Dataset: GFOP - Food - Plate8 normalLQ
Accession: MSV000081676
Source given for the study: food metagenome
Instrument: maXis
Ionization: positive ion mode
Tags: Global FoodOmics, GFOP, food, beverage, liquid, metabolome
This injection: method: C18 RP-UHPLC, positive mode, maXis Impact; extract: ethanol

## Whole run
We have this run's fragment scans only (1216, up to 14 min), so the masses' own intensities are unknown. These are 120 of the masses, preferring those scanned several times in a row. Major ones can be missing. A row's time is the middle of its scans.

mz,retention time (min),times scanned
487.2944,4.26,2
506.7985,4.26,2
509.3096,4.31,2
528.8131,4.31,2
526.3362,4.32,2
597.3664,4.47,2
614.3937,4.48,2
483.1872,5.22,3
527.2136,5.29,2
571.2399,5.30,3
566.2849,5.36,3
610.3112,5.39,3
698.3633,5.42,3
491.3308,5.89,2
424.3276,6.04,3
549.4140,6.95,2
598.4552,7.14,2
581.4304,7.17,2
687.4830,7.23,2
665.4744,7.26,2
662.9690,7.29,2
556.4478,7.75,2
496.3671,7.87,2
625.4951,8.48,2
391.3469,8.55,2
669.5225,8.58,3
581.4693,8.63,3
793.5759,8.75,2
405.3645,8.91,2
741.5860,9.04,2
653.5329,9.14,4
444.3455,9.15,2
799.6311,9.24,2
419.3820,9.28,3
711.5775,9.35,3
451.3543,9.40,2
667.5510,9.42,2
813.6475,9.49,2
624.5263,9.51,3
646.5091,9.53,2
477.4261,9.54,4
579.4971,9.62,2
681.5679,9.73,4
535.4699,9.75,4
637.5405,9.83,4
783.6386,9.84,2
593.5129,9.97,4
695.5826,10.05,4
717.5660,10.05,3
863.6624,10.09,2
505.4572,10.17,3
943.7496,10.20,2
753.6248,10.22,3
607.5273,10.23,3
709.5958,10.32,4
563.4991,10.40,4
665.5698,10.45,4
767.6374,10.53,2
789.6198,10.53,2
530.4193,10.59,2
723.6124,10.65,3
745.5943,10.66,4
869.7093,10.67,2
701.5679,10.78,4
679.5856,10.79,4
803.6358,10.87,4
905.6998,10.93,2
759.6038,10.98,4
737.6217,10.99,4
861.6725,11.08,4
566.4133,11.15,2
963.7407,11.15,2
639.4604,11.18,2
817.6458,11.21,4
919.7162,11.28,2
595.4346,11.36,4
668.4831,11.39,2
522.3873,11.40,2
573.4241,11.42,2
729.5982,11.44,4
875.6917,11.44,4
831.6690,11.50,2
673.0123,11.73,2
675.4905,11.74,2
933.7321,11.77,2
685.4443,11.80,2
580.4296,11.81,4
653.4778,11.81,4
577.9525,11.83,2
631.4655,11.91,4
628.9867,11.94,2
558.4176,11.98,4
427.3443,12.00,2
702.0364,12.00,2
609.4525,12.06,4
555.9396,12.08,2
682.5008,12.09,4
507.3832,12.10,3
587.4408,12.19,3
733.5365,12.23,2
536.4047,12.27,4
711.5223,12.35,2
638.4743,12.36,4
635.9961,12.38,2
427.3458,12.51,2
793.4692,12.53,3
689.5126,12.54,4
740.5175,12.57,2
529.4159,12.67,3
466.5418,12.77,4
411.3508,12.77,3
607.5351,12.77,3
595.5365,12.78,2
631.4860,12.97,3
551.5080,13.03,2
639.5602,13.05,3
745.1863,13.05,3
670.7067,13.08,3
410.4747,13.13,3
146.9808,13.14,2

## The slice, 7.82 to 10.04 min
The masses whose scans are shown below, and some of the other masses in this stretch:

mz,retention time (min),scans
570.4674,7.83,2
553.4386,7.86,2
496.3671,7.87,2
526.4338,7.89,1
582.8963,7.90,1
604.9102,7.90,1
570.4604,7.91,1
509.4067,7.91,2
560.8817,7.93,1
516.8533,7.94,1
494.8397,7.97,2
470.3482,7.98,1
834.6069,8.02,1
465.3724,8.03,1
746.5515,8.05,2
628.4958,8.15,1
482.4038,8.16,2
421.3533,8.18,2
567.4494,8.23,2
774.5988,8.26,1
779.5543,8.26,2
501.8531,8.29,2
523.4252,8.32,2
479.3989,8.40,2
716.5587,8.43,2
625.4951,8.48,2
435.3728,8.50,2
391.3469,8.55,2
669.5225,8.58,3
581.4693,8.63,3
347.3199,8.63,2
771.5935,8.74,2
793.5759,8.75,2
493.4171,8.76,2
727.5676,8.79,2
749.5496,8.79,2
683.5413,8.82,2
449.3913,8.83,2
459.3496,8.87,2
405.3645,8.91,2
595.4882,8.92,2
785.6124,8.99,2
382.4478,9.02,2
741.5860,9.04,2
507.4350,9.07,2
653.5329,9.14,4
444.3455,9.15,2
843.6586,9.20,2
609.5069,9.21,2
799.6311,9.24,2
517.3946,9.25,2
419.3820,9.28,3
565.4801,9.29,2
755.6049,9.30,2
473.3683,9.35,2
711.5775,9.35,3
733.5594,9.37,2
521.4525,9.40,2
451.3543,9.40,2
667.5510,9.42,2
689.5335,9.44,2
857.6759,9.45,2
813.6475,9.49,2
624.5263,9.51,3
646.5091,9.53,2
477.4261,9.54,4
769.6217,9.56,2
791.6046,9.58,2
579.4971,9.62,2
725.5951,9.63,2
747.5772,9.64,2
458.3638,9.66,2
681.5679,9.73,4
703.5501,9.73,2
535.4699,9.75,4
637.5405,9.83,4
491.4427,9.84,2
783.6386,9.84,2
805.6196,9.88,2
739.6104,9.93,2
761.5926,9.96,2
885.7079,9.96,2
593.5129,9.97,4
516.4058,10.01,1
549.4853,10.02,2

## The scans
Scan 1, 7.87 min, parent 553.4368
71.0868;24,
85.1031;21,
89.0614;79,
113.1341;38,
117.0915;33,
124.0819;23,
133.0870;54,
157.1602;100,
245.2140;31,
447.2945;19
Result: By mass alone: 117.0915 C6H13O2+. No confident formula. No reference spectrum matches.

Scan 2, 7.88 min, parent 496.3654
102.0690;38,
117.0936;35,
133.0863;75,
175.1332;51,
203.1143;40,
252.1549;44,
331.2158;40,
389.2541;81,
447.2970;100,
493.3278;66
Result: No confident formula. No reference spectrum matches.

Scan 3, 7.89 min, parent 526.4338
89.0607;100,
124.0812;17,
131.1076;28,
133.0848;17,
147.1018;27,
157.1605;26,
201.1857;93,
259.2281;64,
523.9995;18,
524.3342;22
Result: By mass alone: 147.1018 C7H15O3+. No confident formula. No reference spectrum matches.

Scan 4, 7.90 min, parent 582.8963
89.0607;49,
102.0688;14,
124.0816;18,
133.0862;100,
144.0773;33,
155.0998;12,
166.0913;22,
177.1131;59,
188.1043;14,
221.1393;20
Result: By mass alone: 144.0773 C5H10N3O2+. No confident formula. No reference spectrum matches.

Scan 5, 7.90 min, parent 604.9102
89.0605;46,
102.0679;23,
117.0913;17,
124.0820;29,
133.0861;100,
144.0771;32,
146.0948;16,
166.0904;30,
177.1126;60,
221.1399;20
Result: By mass alone: 144.0771 C5H10N3O2+, 117.0913 C6H13O2+. No confident formula. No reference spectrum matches.

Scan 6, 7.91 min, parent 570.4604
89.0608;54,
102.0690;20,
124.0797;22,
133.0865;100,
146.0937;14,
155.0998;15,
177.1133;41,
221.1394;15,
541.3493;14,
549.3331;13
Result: Ion formula probably C29H64NO9+. The call may need more than this one scan.

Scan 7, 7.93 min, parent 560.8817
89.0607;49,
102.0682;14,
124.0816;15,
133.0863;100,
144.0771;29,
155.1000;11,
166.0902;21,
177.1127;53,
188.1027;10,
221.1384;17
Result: By mass alone: 144.0771 C5H10N3O2+. No confident formula. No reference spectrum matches.

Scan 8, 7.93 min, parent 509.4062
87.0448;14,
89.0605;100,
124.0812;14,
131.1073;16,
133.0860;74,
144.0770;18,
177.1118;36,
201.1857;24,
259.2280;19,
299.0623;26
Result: Ion formula probably C27H57O8+. The call may need more than this one scan.
Chance of each structure for C27H56O8 [M+H]+: 0.15 CCCCCCCCCCCCCOCCOCCOCCOCCOCCOCCOCCO | 0.06 CC(C)CCCCCCCCCCOCCOCCOCCOCCOCCOCCOCCO | 0.79 none of these
Fragment ions: 87.0448 C4H7O2+ | 131.1073 C7H15O2+ | 201.1857 C12H25O2+

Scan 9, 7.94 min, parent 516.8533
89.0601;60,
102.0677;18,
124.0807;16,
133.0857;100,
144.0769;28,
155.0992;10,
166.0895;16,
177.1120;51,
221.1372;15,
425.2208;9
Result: By mass alone: 144.0769 C5H10N3O2+, 89.0601 C4H9O2+. No confident formula. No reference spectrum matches.

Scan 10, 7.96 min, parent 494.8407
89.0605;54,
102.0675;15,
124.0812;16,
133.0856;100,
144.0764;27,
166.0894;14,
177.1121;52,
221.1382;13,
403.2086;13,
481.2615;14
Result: By mass alone: 144.0764 C5H10N3O2+. No confident formula. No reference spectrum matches.

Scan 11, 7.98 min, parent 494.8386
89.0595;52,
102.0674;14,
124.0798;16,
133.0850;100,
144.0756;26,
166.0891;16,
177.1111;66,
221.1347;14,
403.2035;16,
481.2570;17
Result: By mass alone: 89.0595 C4H9O2+. No confident formula. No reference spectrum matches.

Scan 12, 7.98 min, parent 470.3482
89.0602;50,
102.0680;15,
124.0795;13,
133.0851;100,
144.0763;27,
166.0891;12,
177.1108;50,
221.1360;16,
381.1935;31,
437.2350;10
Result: Ion formula probably C26H48NO6+.

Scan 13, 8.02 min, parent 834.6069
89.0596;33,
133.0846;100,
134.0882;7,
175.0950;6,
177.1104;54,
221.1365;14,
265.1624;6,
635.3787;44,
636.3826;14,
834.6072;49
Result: Ion formula probably C48H84NO10+. The call may need more than this one scan.

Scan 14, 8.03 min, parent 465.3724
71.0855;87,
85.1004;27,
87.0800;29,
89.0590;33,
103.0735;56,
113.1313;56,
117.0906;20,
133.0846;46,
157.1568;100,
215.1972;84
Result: By mass alone: 71.0855 C5H11+. No confident formula. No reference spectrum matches.

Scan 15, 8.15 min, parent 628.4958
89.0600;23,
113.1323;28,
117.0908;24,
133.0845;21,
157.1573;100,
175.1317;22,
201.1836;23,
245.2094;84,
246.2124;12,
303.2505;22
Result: By mass alone: 117.0908 C6H13O2+, 113.1323 C8H17+, 89.0600 C4H9O2+. No confident formula. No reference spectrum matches.

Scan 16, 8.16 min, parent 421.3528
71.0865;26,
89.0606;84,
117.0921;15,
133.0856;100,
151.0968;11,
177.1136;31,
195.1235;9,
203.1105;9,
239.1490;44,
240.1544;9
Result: Ion formula probably C23H49O6+. Another ion of the same compound would help confirm this.
Fragment ions: 71.0865 C5H11+ | 117.0921 C6H13O2+ | 151.0968 C6H15O4+ | 195.1235 C8H19O5+ | 239.1490 C10H23O6+ (loss of C13H26)

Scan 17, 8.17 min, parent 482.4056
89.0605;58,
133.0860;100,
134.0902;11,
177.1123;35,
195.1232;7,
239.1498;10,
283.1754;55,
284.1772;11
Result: C25H56NO7+; most likely C25H52O7 as [M+NH4]+. No structure assigned. Class: Organooxygen compounds.
Chance of each structure for C25H52O7 [M+NH4]+: 0.27 CCCCCCCCCCCCCOCCOCCOCCOCCOCCOCCO | 0.08 CCCCCCCCCCCC(C)OCCOCCOCCOCCOCCOCCO (in silico) | 0.65 none of these
Fragment ions: 195.1232 C8H19O5+ | 239.1498 C10H23O6+ | 283.1754 C12H27O7+ (loss of C13H29N)

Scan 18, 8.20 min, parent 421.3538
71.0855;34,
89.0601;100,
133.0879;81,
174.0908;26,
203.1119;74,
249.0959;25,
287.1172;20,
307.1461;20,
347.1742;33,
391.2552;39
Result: By mass alone: 89.0601 C4H9O2+, 71.0855 C5H11+. No confident formula. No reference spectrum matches.

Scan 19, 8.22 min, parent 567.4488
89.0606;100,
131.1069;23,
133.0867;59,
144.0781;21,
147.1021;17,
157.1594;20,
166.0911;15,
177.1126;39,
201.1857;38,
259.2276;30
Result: C30H63O9+; most likely C30H62O9 as [M+H]+. No structure assigned. This scan alone may not settle the call.
Fragment ions: 89.0606 C4H9O2+ | 131.1069 C7H15O2+ | 147.1021 C7H15O3+ | 157.1594 C10H21O+ | 201.1857 C12H25O2+ | 259.2276 C15H31O3+

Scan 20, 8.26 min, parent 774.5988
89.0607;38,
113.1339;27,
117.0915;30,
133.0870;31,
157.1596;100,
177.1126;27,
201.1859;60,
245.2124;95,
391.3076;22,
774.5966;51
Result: By mass alone: 117.0915 C6H13O2+. No confident formula. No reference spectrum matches.

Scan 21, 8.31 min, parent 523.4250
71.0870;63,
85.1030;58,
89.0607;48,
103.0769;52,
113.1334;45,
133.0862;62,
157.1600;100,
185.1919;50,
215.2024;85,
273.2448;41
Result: No confident formula. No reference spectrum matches.

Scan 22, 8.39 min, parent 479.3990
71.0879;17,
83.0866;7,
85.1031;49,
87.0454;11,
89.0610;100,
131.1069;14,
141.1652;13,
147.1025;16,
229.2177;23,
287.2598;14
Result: By mass alone: 131.1069 C7H15O2+. No confident formula. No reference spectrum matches.

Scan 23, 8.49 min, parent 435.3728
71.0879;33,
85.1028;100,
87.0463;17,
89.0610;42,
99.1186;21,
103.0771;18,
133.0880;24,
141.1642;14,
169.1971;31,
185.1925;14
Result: By mass alone: 141.1642 C10H21+. No confident formula. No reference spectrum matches.

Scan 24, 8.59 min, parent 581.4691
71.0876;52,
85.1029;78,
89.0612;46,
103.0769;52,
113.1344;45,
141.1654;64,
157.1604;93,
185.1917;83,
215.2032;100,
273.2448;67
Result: No confident formula. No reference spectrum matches.

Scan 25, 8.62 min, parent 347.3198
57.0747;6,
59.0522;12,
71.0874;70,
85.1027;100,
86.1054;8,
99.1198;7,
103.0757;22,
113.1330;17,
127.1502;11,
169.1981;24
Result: By mass alone: 113.1330 C8H17+, 103.0757 C5H11O2+. No confident formula. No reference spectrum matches.

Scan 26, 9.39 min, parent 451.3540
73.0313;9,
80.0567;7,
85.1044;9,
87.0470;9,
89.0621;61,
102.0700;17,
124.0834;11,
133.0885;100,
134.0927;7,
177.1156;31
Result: Ion formula probably C29H48NaO2+. Another ion of the same compound would help confirm this. Much of the strong signal is not assigned to this ion.

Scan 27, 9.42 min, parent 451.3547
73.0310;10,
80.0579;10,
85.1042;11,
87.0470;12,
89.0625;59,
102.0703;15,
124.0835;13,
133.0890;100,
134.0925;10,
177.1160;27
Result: Ion formula C29H48NaO2+; adduct and structure open. Another ion of the same compound would help confirm this. Much of the strong signal is not assigned to this ion.

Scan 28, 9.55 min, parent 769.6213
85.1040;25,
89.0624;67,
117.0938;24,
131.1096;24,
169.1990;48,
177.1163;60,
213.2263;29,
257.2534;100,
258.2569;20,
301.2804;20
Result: Ion formula probably C44H86N2O6P+. The call may need more than this one scan. Much of the strong signal is not assigned to this ion.

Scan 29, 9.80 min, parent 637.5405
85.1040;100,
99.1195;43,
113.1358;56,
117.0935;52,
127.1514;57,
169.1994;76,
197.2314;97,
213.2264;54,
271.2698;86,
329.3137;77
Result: Ion formula probably C39H73O6+. Another ion of the same compound would help confirm this. Much of the strong signal is not assigned to this ion.

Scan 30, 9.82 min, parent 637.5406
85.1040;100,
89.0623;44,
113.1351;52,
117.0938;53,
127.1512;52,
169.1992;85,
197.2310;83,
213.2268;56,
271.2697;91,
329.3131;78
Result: Ion formula probably C39H73O6+. Another ion of the same compound would help confirm this. Much of the strong signal is not assigned to this ion.

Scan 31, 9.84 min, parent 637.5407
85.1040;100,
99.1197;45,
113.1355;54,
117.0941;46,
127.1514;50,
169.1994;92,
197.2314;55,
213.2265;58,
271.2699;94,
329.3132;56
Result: Ion formula probably C39H73O6+. Another ion of the same compound would help confirm this. Much of the strong signal is not assigned to this ion.

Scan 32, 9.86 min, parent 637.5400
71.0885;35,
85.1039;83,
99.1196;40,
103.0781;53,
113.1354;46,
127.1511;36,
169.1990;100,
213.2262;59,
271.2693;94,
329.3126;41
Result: Ion formula probably C39H73O6+. Another ion of the same compound would help confirm this. Much of the strong signal is not assigned to this ion.

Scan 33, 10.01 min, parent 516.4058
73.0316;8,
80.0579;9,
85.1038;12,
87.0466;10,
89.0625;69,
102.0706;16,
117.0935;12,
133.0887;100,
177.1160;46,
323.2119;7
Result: Ion formula probably C32H54NO4+.

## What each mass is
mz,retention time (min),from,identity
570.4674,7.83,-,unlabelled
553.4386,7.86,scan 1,unlabelled
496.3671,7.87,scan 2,unlabelled
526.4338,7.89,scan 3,unlabelled
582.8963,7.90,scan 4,unlabelled
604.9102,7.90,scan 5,unlabelled
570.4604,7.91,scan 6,tentatively C29H64NO9+
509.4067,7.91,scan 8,tentatively C27H57O8+
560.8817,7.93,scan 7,unlabelled
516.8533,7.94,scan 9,unlabelled
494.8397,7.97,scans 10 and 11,unlabelled
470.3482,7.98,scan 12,tentatively C26H48NO6+
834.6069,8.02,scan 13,tentatively C48H84NO10+
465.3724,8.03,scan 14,unlabelled
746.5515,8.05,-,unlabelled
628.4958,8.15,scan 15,unlabelled
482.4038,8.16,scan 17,probably C25H52O7 [M+NH4]+
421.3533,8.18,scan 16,tentatively C23H49O6+
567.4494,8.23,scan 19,"probably C30H62O9 [M+H]+, in a PEG-type series, so probably a contaminant"
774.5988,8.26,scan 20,unlabelled
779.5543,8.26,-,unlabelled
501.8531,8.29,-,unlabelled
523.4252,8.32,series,"probably a PEG-type polymer or detergent, in a series 44.026 Da apart in neutral mass"
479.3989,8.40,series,"probably a PEG-type polymer or detergent, in a series 44.026 Da apart in neutral mass"
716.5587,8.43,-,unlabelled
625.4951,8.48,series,"probably a PEG-type polymer or detergent, in a series 44.026 Da apart in neutral mass"
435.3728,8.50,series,"probably a PEG-type polymer or detergent, in a series 44.026 Da apart in neutral mass"
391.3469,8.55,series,"probably a PEG-type polymer or detergent, in a series 44.026 Da apart in neutral mass"
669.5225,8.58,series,"probably a PEG-type polymer or detergent, in a series 44.026 Da apart in neutral mass"
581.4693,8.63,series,"probably a PEG-type polymer or detergent, in a series 44.026 Da apart in neutral mass"
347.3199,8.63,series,"probably a PEG-type polymer or detergent, in a series 44.026 Da apart in neutral mass"
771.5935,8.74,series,"probably a PEG-type polymer or detergent, in a series 44.026 Da apart in neutral mass"
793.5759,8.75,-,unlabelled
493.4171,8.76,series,"probably a PEG-type polymer or detergent, in a series 44.026 Da apart in neutral mass"
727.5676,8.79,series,"probably a PEG-type polymer or detergent, in a series 44.026 Da apart in neutral mass"
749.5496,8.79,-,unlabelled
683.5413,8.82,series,"probably a PEG-type polymer or detergent, in a series 44.026 Da apart in neutral mass"
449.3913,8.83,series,"probably a PEG-type polymer or detergent, in a series 44.026 Da apart in neutral mass"
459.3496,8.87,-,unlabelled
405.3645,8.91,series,"probably a PEG-type polymer or detergent, in a series 44.026 Da apart in neutral mass"
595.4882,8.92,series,"probably a PEG-type polymer or detergent, in a series 44.026 Da apart in neutral mass"
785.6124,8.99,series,"probably a PEG-type polymer or detergent, in a series 44.026 Da apart in neutral mass"
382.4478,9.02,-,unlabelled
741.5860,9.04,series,"probably a PEG-type polymer or detergent, in a series 44.026 Da apart in neutral mass"
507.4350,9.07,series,"probably a PEG-type polymer or detergent, in a series 44.026 Da apart in neutral mass"
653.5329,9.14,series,"probably a PEG-type polymer or detergent, in a series 44.026 Da apart in neutral mass"
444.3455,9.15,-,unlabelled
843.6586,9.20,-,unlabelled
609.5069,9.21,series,"probably a PEG-type polymer or detergent, in a series 44.026 Da apart in neutral mass"
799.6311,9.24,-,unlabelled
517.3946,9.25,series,"probably a PEG-type polymer or detergent, in a series 44.026 Da apart in neutral mass"
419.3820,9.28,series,"probably a PEG-type polymer or detergent, in a series 44.026 Da apart in neutral mass"
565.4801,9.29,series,"probably a PEG-type polymer or detergent, in a series 44.026 Da apart in neutral mass"
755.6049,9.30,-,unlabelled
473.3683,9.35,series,"probably a PEG-type polymer or detergent, in a series 44.026 Da apart in neutral mass"
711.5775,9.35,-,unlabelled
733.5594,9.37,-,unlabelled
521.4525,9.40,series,"probably a PEG-type polymer or detergent, in a series 44.026 Da apart in neutral mass"
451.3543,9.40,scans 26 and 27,"tentatively C29H48NaO2+ (the spectrum may be mixed), in a PEG-type series, so probably a contaminant"
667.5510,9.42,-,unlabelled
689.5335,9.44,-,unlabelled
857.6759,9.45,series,"probably a PEG-type polymer or detergent, in a series 44.026 Da apart in neutral mass"
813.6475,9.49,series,"probably a PEG-type polymer or detergent, in a series 44.026 Da apart in neutral mass"
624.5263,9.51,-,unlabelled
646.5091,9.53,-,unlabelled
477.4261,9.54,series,"probably a PEG-type polymer or detergent, in a series 44.026 Da apart in neutral mass"
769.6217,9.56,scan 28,tentatively C44H86N2O6P+ (the spectrum may be mixed)
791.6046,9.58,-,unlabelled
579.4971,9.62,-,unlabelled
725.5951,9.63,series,"probably a PEG-type polymer or detergent, in a series 44.026 Da apart in neutral mass"
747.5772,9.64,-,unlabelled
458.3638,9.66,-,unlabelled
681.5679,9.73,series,"probably a PEG-type polymer or detergent, in a series 44.026 Da apart in neutral mass"
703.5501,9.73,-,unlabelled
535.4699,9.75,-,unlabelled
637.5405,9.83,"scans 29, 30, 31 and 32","tentatively C39H73O6+ (the spectrum may be mixed), in a PEG-type series, so probably a contaminant"
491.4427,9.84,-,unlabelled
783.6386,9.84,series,"probably a PEG-type polymer or detergent, in a series 44.026 Da apart in neutral mass"
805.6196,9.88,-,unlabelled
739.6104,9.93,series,"probably a PEG-type polymer or detergent, in a series 44.026 Da apart in neutral mass"
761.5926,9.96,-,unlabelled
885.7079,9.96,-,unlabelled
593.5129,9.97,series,"probably a PEG-type polymer or detergent, in a series 44.026 Da apart in neutral mass"
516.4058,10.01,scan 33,tentatively C32H54NO4+
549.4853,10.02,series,"probably a PEG-type polymer or detergent, in a series 44.026 Da apart in neutral mass"